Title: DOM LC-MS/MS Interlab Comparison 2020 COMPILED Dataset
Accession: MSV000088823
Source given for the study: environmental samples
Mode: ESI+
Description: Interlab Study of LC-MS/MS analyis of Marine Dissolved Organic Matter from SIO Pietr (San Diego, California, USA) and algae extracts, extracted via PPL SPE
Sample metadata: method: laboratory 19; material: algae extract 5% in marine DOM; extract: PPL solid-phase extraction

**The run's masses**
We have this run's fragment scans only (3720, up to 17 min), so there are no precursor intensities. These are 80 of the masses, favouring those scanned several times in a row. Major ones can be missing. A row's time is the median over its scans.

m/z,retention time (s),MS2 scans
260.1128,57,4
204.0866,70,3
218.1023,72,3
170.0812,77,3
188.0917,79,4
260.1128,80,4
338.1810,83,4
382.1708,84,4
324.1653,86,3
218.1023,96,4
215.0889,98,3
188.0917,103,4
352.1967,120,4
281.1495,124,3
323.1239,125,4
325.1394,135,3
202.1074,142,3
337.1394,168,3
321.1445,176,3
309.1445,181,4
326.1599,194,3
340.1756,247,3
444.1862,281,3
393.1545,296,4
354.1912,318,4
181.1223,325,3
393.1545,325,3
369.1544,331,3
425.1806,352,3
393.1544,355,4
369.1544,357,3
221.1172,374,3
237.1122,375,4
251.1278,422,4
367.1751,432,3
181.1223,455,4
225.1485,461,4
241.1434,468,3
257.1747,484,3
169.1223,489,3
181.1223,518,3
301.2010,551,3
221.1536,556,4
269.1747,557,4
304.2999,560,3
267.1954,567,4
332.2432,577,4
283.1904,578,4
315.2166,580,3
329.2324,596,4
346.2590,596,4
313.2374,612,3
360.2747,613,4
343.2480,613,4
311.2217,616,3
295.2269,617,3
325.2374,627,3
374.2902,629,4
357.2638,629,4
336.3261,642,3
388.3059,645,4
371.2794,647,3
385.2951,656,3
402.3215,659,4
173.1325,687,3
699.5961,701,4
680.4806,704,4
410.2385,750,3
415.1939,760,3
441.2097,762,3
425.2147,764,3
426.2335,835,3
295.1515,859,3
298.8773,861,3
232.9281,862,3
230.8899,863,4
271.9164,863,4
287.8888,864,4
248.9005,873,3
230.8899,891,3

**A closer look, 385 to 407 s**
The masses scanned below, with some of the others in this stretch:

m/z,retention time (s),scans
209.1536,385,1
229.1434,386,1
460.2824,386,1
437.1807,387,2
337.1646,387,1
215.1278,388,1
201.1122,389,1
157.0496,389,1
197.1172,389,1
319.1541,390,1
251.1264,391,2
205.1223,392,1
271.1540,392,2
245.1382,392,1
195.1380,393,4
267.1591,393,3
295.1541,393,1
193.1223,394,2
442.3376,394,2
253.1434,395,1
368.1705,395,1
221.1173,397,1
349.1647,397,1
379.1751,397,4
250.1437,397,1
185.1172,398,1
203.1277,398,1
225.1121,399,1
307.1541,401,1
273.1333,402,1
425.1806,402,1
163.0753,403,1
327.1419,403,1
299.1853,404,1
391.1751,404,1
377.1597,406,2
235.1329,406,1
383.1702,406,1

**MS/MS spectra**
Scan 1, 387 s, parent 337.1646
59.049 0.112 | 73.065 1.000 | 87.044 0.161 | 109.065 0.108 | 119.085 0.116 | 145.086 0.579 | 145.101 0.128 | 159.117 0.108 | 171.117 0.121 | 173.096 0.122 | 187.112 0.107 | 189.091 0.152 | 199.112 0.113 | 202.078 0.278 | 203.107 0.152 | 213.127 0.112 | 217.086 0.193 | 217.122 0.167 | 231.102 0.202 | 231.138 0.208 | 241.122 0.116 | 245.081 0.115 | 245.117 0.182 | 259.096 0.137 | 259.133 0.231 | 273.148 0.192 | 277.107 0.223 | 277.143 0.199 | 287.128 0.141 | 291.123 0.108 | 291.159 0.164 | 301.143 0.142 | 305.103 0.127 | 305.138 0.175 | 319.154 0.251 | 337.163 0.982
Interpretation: Ion C18H25O6+, likely [M+H]+ of C18H24O6; structure open.
Assigned peaks: 59.049 = C3H7O+; 73.065 = C4H9O+; 87.044 = C4H7O2+; 109.065 = C7H9O+; 119.085 = C9H11+; 145.086 = C7H13O3+; 145.101 = C11H13+; 159.117 = C12H15+; 171.117 = C13H15+; 173.096 = C12H13O+; 187.112 = C13H15O+; 189.091 = C12H13O2+; 199.112 = C14H15O+; 203.107 = C13H15O2+; 213.127 = C15H17O+; 217.086 = C13H13O3+; 217.122 = C14H17O2+; 231.102 = C14H15O3+; 231.138 = C15H19O2+; 241.122 = C16H17O2+; 245.117 = C15H17O3+; 259.096 = C15H15O4+; 259.133 = C16H19O3+; 273.148 = C17H21O3+; 277.107 = C15H17O5+; 277.143 = C16H21O4+; 287.128 = C17H19O4+; 291.123 = C16H19O5+; 291.159 = C17H23O4+; 301.143 = C18H21O4+; 305.138 = C17H21O5+; 319.154 = C18H23O5+; 337.163 = precursor

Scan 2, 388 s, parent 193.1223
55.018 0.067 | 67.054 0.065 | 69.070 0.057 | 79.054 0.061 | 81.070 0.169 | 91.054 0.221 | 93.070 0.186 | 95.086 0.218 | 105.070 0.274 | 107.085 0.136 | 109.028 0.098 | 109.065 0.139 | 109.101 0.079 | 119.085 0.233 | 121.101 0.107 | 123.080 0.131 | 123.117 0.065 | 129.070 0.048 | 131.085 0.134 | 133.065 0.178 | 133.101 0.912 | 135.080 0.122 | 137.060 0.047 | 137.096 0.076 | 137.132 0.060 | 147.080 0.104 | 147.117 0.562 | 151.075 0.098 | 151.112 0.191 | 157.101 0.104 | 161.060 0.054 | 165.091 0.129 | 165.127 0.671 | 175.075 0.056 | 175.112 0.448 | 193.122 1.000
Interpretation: The ion is C12H17O2+.
Assigned peaks: 55.018 = C3H3O+; 67.054 = C5H7+; 69.070 = C5H9+; 79.054 = C6H7+; 81.070 = C6H9+; 91.054 = C7H7+; 93.070 = C7H9+; 95.086 = C7H11+; 105.070 = C8H9+; 107.085 = C8H11+; 109.028 = C6H5O2+; 109.065 = C7H9O+; 109.101 = C8H13+; 119.085 = C9H11+; 123.117 = C9H15+; 129.070 = C10H9+; 131.085 = C10H11+; 133.065 = C9H9O+; 133.101 = C10H13+; 135.080 = C9H11O+; 137.060 = C8H9O2+; 137.096 = C9H13O+; 137.132 = C10H17+; 147.080 = C10H11O+; 147.117 = C11H15+; 151.075 = C9H11O2+; 151.112 = C10H15O+; 157.101 = C12H13+; 165.091 = C10H13O2+; 165.127 = C11H17O+; 175.112 = C12H15O+; 193.122 = precursor

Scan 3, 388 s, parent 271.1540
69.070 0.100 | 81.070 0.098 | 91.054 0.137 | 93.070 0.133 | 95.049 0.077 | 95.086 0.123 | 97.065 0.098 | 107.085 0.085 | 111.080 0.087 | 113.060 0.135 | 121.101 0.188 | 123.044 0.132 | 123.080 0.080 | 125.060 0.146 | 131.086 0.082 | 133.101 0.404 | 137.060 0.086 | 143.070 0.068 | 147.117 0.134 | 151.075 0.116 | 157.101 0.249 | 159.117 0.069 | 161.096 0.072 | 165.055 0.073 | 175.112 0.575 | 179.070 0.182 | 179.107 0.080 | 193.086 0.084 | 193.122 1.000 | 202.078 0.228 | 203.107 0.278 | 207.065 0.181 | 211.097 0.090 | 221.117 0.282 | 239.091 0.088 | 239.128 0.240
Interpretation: Ion C14H23O5+, likely [M+H]+ of C14H22O5; structure open.
Assigned peaks: 69.070 = C5H9+; 81.070 = C6H9+; 91.054 = C7H7+; 93.070 = C7H9+; 95.049 = C6H7O+; 95.086 = C7H11+; 97.065 = C6H9O+; 107.085 = C8H11+; 111.080 = C7H11O+; 113.060 = C6H9O2+; 123.044 = C7H7O2+; 125.060 = C7H9O2+; 131.086 = C10H11+; 133.101 = C10H13+; 137.060 = C8H9O2+; 143.070 = C7H11O3+; 147.117 = C11H15+; 151.075 = C9H11O2+; 157.101 = C12H13+; 159.117 = C12H15+; 161.096 = C11H13O+; 175.112 = C12H15O+; 179.107 = C11H15O2+; 193.086 = C11H13O3+; 193.122 = C12H17O2+; 203.107 = C13H15O2+; 211.097 = C11H15O4+; 221.117 = C13H17O3+; 239.128 = C13H19O4+

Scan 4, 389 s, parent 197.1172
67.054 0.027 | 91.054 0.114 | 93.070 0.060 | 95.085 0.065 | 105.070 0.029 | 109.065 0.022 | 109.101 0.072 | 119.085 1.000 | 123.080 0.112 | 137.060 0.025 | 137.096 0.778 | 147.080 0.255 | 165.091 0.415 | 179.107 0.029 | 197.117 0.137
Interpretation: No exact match. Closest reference: Methyl jasmonate, CCC=CCC1C(=O)CCC1CC(=O)OC ([M+H]+ 225.1485), shifted by -28.0313 (-C2H4). (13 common, 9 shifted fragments) So [M+H]+ of C11H16O3. The formula is firmer than the structure.
Assigned peaks: 67.054 = C5H7+; 91.054 = C7H7+; 93.070 = C7H9+; 95.085 = C7H11+; 105.070 = C8H9+; 109.065 = C7H9O+; 109.101 = C8H13+; 119.085 = C9H11+; 137.060 = C8H9O2+; 137.096 = C9H13O+; 147.080 = C10H11O+; 165.091 = C10H13O2+; 179.107 = C11H15O2+; 197.117 = precursor

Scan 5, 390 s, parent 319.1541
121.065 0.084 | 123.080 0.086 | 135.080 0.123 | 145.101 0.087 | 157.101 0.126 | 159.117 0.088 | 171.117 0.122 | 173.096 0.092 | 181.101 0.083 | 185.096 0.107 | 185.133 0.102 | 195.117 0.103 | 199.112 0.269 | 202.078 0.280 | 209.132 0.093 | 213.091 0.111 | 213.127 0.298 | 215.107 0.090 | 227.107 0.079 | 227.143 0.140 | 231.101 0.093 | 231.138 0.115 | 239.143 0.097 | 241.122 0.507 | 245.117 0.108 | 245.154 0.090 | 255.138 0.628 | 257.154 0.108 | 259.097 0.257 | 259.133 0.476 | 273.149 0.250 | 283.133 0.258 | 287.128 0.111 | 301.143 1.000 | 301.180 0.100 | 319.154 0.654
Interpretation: Appears at about the same time as scan 1, and the two masses fit one molecule, C18H24O6, as [M+H]+ there and [M+H-H2O]+ here. That would make the ion C18H23O5+.
Assigned peaks: 121.065 = C8H9O+; 135.080 = C9H11O+; 145.101 = C11H13+; 157.101 = C12H13+; 159.117 = C12H15+; 171.117 = C13H15+; 173.096 = C12H13O+; 181.101 = C14H13+; 185.096 = C13H13O+; 185.133 = C14H17+; 195.117 = C15H15+; 199.112 = C14H15O+; 209.132 = C16H17+; 213.091 = C14H13O2+; 213.127 = C15H17O+; 215.107 = C14H15O2+; 227.107 = C15H15O2+; 227.143 = C16H19O+; 231.101 = C14H15O3+; 231.138 = C15H19O2+; 239.143 = C17H19O+; 241.122 = C16H17O2+; 245.117 = C15H17O3+; 245.154 = C16H21O2+; 255.138 = C17H19O2+; 257.154 = C17H21O2+; 259.097 = C15H15O4+; 259.133 = C16H19O3+; 273.149 = C17H21O3+; 283.133 = C18H19O3+; 287.128 = C17H19O4+; 301.143 = C18H21O4+; 319.154 = precursor

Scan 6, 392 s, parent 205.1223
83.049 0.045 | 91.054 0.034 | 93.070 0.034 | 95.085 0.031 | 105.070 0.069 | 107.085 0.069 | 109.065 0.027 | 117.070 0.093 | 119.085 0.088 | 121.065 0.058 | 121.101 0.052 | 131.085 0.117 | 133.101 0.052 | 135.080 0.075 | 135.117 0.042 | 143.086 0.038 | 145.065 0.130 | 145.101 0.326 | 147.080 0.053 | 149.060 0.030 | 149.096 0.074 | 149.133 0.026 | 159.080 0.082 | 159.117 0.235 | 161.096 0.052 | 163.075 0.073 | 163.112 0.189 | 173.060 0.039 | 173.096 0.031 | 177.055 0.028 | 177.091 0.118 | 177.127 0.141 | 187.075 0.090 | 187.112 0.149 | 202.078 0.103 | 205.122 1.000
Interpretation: The ion is C13H17O2+.
Assigned peaks: 83.049 = C5H7O+; 91.054 = C7H7+; 93.070 = C7H9+; 95.085 = C7H11+; 105.070 = C8H9+; 107.085 = C8H11+; 109.065 = C7H9O+; 117.070 = C9H9+; 119.085 = C9H11+; 121.065 = C8H9O+; 131.085 = C10H11+; 133.101 = C10H13+; 135.080 = C9H11O+; 135.117 = C10H15+; 143.086 = C11H11+; 145.065 = C10H9O+; 145.101 = C11H13+; 147.080 = C10H11O+; 149.060 = C9H9O2+; 149.096 = C10H13O+; 149.133 = C11H17+; 159.080 = C11H11O+; 159.117 = C12H15+; 161.096 = C11H13O+; 163.075 = C10H11O2+; 163.112 = C11H15O+; 173.096 = C12H13O+; 177.091 = C11H13O2+; 177.127 = C12H17O+; 187.112 = C13H15O+; 205.122 = precursor

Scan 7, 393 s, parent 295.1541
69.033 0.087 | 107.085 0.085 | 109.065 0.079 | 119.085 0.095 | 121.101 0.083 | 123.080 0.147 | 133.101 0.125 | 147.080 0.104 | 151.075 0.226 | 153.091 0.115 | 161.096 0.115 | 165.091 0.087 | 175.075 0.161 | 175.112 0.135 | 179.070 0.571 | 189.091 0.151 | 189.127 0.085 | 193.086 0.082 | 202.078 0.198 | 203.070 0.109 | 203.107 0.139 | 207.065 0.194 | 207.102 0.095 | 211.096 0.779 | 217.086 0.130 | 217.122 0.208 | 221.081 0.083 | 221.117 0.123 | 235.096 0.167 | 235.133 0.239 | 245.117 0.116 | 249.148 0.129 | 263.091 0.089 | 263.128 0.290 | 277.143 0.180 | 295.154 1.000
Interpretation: Ion C16H23O5+, likely [M+H]+ of C16H22O5; structure open.
Assigned peaks: 69.033 = C4H5O+; 107.085 = C8H11+; 109.065 = C7H9O+; 119.085 = C9H11+; 133.101 = C10H13+; 147.080 = C10H11O+; 151.075 = C9H11O2+; 153.091 = C9H13O2+; 161.096 = C11H13O+; 165.091 = C10H13O2+; 175.075 = C11H11O2+; 175.112 = C12H15O+; 179.070 = C10H11O3+; 189.091 = C12H13O2+; 189.127 = C13H17O+; 193.086 = C11H13O3+; 203.107 = C13H15O2+; 207.065 = C11H11O4+; 207.102 = C12H15O3+; 211.096 = C11H15O4+; 217.086 = C13H13O3+; 217.122 = C14H17O2+; 221.081 = C12H13O4+; 221.117 = C13H17O3+; 235.096 = C13H15O4+; 235.133 = C14H19O3+; 245.117 = C15H17O3+; 249.148 = C15H21O3+; 263.128 = C15H19O4+; 277.143 = C16H21O4+; 295.154 = precursor

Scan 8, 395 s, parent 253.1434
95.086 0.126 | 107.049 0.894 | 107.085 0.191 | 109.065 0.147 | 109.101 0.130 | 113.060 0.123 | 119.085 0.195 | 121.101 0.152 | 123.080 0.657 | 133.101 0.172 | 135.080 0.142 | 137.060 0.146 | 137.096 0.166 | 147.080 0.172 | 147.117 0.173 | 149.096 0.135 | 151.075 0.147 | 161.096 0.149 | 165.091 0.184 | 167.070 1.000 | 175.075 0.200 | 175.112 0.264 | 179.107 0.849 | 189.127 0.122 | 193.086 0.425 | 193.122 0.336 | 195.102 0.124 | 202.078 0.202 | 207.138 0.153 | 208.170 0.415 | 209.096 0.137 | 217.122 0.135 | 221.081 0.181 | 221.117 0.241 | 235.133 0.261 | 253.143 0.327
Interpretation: The ion is C14H21O4+.
Assigned peaks: 95.086 = C7H11+; 107.049 = C7H7O+; 107.085 = C8H11+; 109.065 = C7H9O+; 109.101 = C8H13+; 113.060 = C6H9O2+; 119.085 = C9H11+; 133.101 = C10H13+; 135.080 = C9H11O+; 137.060 = C8H9O2+; 137.096 = C9H13O+; 147.080 = C10H11O+; 147.117 = C11H15+; 149.096 = C10H13O+; 151.075 = C9H11O2+; 161.096 = C11H13O+; 165.091 = C10H13O2+; 167.070 = C9H11O3+; 175.075 = C11H11O2+; 175.112 = C12H15O+; 179.107 = C11H15O2+; 189.127 = C13H17O+; 193.086 = C11H13O3+; 193.122 = C12H17O2+; 195.102 = C11H15O3+; 207.138 = C13H19O2+; 217.122 = C14H17O2+; 221.117 = C13H17O3+; 235.133 = C14H19O3+; 253.143 = precursor

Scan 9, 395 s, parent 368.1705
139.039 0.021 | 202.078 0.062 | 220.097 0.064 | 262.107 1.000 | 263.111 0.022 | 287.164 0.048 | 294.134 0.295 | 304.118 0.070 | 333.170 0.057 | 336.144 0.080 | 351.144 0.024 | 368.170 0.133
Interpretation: The ion is C18H26NO7+.
Assigned peaks: 220.097 = C12H14NO3+; 262.107 = C14H16NO4+; 294.134 = C15H20NO5+; 304.118 = C16H18NO5+; 336.144 = C17H22NO6+; 368.170 = precursor

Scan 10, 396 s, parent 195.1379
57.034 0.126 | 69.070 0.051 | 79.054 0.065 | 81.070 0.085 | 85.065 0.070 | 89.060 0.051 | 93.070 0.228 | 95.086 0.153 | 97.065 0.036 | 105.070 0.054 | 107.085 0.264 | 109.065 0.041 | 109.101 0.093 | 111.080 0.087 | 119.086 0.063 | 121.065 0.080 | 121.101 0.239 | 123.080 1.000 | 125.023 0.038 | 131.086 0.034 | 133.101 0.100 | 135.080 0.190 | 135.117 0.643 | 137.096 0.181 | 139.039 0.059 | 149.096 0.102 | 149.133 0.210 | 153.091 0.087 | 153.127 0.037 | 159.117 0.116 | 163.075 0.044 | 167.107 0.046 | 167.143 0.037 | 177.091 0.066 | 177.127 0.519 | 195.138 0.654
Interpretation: The ion is C12H19O2+.
Assigned peaks: 57.034 = C3H5O+; 69.070 = C5H9+; 79.054 = C6H7+; 81.070 = C6H9+; 85.065 = C5H9O+; 93.070 = C7H9+; 95.086 = C7H11+; 105.070 = C8H9+; 107.085 = C8H11+; 109.065 = C7H9O+; 109.101 = C8H13+; 111.080 = C7H11O+; 119.086 = C9H11+; 121.065 = C8H9O+; 133.101 = C10H13+; 135.080 = C9H11O+; 135.117 = C10H15+; 137.096 = C9H13O+; 149.096 = C10H13O+; 149.133 = C11H17+; 153.091 = C9H13O2+; 159.117 = C12H15+; 167.107 = C10H15O2+; 177.127 = C12H17O+; 195.138 = precursor

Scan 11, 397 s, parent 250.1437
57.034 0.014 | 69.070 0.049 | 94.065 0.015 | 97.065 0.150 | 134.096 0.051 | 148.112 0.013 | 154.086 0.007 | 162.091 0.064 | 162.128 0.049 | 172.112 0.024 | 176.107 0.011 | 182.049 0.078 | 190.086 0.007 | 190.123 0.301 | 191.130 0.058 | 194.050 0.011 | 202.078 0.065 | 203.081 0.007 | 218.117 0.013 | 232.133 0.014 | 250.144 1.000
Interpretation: The ion is C14H20NO3+.
Assigned peaks: 57.034 = C3H5O+; 69.070 = C5H9+; 94.065 = C6H8N+; 97.065 = C6H9O+; 134.096 = C9H12N+; 148.112 = C10H14N+; 162.091 = C10H12NO+; 162.128 = C11H16N+; 172.112 = C12H14N+; 190.123 = C12H16NO+; 191.130 = C12H17NO+•; 218.117 = C13H16NO2+; 232.133 = C14H18NO2+; 250.144 = precursor

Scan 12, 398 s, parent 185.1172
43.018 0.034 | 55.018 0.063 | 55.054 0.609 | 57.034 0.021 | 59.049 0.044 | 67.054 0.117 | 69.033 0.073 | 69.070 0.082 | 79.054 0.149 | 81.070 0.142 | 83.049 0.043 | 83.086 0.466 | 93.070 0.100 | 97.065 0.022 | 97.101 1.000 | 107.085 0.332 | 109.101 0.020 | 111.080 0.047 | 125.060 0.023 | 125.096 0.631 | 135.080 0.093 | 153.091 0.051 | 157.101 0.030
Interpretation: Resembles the [M+H-H2O]+ spectrum of Azelaic acid (O=C(O)CCCCCCCC(=O)O, m/z 171.1016); the precursor differs by +CH2. (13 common, 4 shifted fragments) That gives C10H17O3+. Reads as one more CH2 (methylated form or homolog). The link is tentative.
Assigned peaks: 55.018 = C3H3O+; 55.054 = C4H7+; 57.034 = C3H5O+; 59.049 = C3H7O+; 67.054 = C5H7+; 69.033 = C4H5O+; 69.070 = C5H9+; 79.054 = C6H7+; 81.070 = C6H9+; 83.049 = C5H7O+; 83.086 = C6H11+; 93.070 = C7H9+; 97.065 = C6H9O+; 97.101 = C7H13+; 107.085 = C8H11+; 109.101 = C8H13+; 111.080 = C7H11O+; 125.096 = C8H13O+; 135.080 = C9H11O+

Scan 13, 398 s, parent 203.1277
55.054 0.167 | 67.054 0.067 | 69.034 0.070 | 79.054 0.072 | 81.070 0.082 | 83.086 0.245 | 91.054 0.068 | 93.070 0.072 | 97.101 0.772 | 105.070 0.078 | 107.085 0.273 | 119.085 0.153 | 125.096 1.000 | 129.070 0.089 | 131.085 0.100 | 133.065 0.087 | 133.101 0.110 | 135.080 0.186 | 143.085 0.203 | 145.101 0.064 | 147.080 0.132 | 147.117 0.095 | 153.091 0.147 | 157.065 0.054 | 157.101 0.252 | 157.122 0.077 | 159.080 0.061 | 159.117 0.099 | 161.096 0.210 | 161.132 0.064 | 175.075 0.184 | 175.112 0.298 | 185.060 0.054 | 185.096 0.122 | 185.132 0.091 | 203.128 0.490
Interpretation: Ion C10H19O4+, likely [M+H]+ of C10H18O4; structure open.
Assigned peaks: 55.054 = C4H7+; 67.054 = C5H7+; 69.034 = C4H5O+; 79.054 = C6H7+; 81.070 = C6H9+; 83.086 = C6H11+; 91.054 = C7H7+; 93.070 = C7H9+; 97.101 = C7H13+; 105.070 = C8H9+; 107.085 = C8H11+; 119.085 = C9H11+; 125.096 = C8H13O+; 131.085 = C10H11+; 133.065 = C9H9O+; 135.080 = C9H11O+; 153.091 = C9H13O2+; 157.122 = C9H17O2+; 203.128 = precursor
Candidates for C10H18O4 [M+H]+, with the chance of each: 0.10 COC(=O)CCCCCCCC(=O)O; 0.09 Sebacic acid, O=C(O)CCCCCCCCC(=O)O; 0.81 none of these

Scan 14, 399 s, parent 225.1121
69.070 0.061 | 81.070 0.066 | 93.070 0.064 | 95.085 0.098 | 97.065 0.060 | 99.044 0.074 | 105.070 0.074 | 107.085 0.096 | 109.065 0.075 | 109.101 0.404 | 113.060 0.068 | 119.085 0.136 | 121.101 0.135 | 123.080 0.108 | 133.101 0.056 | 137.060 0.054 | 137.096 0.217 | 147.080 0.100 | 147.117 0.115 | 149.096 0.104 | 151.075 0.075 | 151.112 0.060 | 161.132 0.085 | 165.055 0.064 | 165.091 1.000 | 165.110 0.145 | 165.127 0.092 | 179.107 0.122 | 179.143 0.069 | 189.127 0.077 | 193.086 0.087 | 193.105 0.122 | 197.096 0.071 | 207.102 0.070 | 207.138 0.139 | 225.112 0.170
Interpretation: Ion C12H17O4+, likely [M+H]+ of C12H16O4; structure open.
Assigned peaks: 69.070 = C5H9+; 81.070 = C6H9+; 93.070 = C7H9+; 95.085 = C7H11+; 97.065 = C6H9O+; 99.044 = C5H7O2+; 105.070 = C8H9+; 107.085 = C8H11+; 109.065 = C7H9O+; 109.101 = C8H13+; 113.060 = C6H9O2+; 119.085 = C9H11+; 133.101 = C10H13+; 137.060 = C8H9O2+; 137.096 = C9H13O+; 147.080 = C10H11O+; 147.117 = C11H15+; 149.096 = C10H13O+; 151.075 = C9H11O2+; 151.112 = C10H15O+; 165.055 = C9H9O3+; 165.091 = C10H13O2+; 179.107 = C11H15O2+; 193.086 = C11H13O3+; 207.102 = C12H15O3+; 225.112 = precursor
Candidates for C12H16O4 [M+H]+, with the chance of each: 0.42 CC(=O)OC1CC2C(=O)C(=O)C1(C)C2(C)C; 0.07 COC(=O)C12CCC(C)(C(=O)C1=O)C2(C)C; 0.03 CC(=O)OC12CC(C)CCC1=C(C)C(=O)O2; 0.48 none of these

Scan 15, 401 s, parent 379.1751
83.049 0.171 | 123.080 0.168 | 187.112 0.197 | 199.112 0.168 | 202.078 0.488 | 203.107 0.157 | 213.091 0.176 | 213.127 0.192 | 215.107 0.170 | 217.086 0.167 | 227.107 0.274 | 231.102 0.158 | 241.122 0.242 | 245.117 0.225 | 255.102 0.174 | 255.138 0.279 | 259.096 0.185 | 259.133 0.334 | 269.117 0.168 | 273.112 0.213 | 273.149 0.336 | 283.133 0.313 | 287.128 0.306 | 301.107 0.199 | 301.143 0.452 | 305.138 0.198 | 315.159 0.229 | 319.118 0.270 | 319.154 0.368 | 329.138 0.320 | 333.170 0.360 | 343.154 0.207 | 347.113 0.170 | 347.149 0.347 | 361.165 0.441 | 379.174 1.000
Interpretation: Ion C20H27O7+, likely [M+H]+ of C20H26O7; structure open.
Assigned peaks: 83.049 = C5H7O+; 187.112 = C13H15O+; 199.112 = C14H15O+; 203.107 = C13H15O2+; 213.091 = C14H13O2+; 213.127 = C15H17O+; 215.107 = C14H15O2+; 217.086 = C13H13O3+; 227.107 = C15H15O2+; 231.102 = C14H15O3+; 241.122 = C16H17O2+; 245.117 = C15H17O3+; 255.138 = C17H19O2+; 259.096 = C15H15O4+; 259.133 = C16H19O3+; 269.117 = C17H17O3+; 273.112 = C16H17O4+; 273.149 = C17H21O3+; 283.133 = C18H19O3+; 287.128 = C17H19O4+; 301.107 = C17H17O5+; 301.143 = C18H21O4+; 305.138 = C17H21O5+; 315.159 = C19H23O4+; 319.118 = C17H19O6+; 319.154 = C18H23O5+; 329.138 = C19H21O5+; 333.170 = C19H25O5+; 343.154 = C20H23O5+; 347.149 = C19H23O6+; 361.165 = C20H25O6+; 379.174 = precursor

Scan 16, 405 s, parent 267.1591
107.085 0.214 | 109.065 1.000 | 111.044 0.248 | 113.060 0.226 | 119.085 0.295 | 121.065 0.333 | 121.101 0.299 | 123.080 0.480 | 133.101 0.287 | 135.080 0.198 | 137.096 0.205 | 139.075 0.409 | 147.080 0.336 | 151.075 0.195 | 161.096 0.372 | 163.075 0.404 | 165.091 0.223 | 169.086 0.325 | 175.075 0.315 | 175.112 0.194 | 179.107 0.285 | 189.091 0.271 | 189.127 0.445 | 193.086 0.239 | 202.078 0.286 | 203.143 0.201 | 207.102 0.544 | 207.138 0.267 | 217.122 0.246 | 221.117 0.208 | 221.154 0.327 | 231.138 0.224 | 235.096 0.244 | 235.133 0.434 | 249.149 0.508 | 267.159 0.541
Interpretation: The ion is C15H23O4+.
Assigned peaks: 107.085 = C8H11+; 109.065 = C7H9O+; 111.044 = C6H7O2+; 113.060 = C6H9O2+; 119.085 = C9H11+; 121.065 = C8H9O+; 133.101 = C10H13+; 135.080 = C9H11O+; 137.096 = C9H13O+; 139.075 = C8H11O2+; 147.080 = C10H11O+; 151.075 = C9H11O2+; 161.096 = C11H13O+; 163.075 = C10H11O2+; 165.091 = C10H13O2+; 169.086 = C9H13O3+; 175.112 = C12H15O+; 179.107 = C11H15O2+; 189.091 = C12H13O2+; 189.127 = C13H17O+; 193.086 = C11H13O3+; 203.143 = C14H19O+; 207.102 = C12H15O3+; 207.138 = C13H19O2+; 217.122 = C14H17O2+; 221.117 = C13H17O3+; 221.154 = C14H21O2+; 231.138 = C15H19O2+; 235.133 = C14H19O3+; 249.149 = C15H21O3+; 267.159 = precursor

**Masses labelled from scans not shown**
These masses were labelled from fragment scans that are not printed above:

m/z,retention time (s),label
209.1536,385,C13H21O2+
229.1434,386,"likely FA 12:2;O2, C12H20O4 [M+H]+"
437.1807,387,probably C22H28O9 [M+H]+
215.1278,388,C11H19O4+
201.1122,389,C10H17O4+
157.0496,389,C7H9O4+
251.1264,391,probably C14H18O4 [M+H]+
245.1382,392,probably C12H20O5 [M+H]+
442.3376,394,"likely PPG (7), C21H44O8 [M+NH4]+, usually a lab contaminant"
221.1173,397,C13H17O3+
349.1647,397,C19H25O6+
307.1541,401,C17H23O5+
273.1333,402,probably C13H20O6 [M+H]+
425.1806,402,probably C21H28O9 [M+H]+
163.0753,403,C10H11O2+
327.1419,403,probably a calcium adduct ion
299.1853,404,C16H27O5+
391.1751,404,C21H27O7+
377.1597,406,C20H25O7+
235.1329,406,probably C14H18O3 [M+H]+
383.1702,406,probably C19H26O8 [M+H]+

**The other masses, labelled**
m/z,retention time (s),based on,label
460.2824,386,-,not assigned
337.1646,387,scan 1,probably C18H24O6 [M+H]+
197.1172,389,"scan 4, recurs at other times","probably C11H16O3 [M+H]+ (perhaps background, or a peak's tail)"
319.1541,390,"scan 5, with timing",probably [M+H-H2O]+ of the molecule that gives 337.1646 (C18H24O6)
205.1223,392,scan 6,C13H17O2+
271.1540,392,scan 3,probably C14H22O5 [M+H]+
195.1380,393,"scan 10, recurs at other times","C12H19O2+ (perhaps background, or a peak's tail)"
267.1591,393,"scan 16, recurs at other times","C15H23O4+ (perhaps background, or a peak's tail)"
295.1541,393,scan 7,probably C16H22O5 [M+H]+
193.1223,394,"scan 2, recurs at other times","C12H17O2+ (perhaps background, or a peak's tail)"
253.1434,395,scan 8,C14H21O4+
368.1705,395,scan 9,C18H26NO7+
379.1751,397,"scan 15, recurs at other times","probably C20H26O7 [M+H]+ (perhaps background, or a peak's tail)"
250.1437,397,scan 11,C14H20NO3+
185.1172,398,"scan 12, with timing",probably [M+H-H2O]+ of the molecule that gives 203.1277 (C10H18O4)
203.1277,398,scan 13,probably C10H18O4 [M+H]+
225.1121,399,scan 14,probably C12H16O4 [M+H]+

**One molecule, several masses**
- At 387 s, 2 masses probably come from one molecule, C18H24O6: 337.1646 [M+H]+ and 319.1541 [M+H-H2O]+.
- At 398 s, 2 masses probably come from one molecule, C10H18O4: 203.1277 [M+H]+ and 185.1172 [M+H-H2O]+.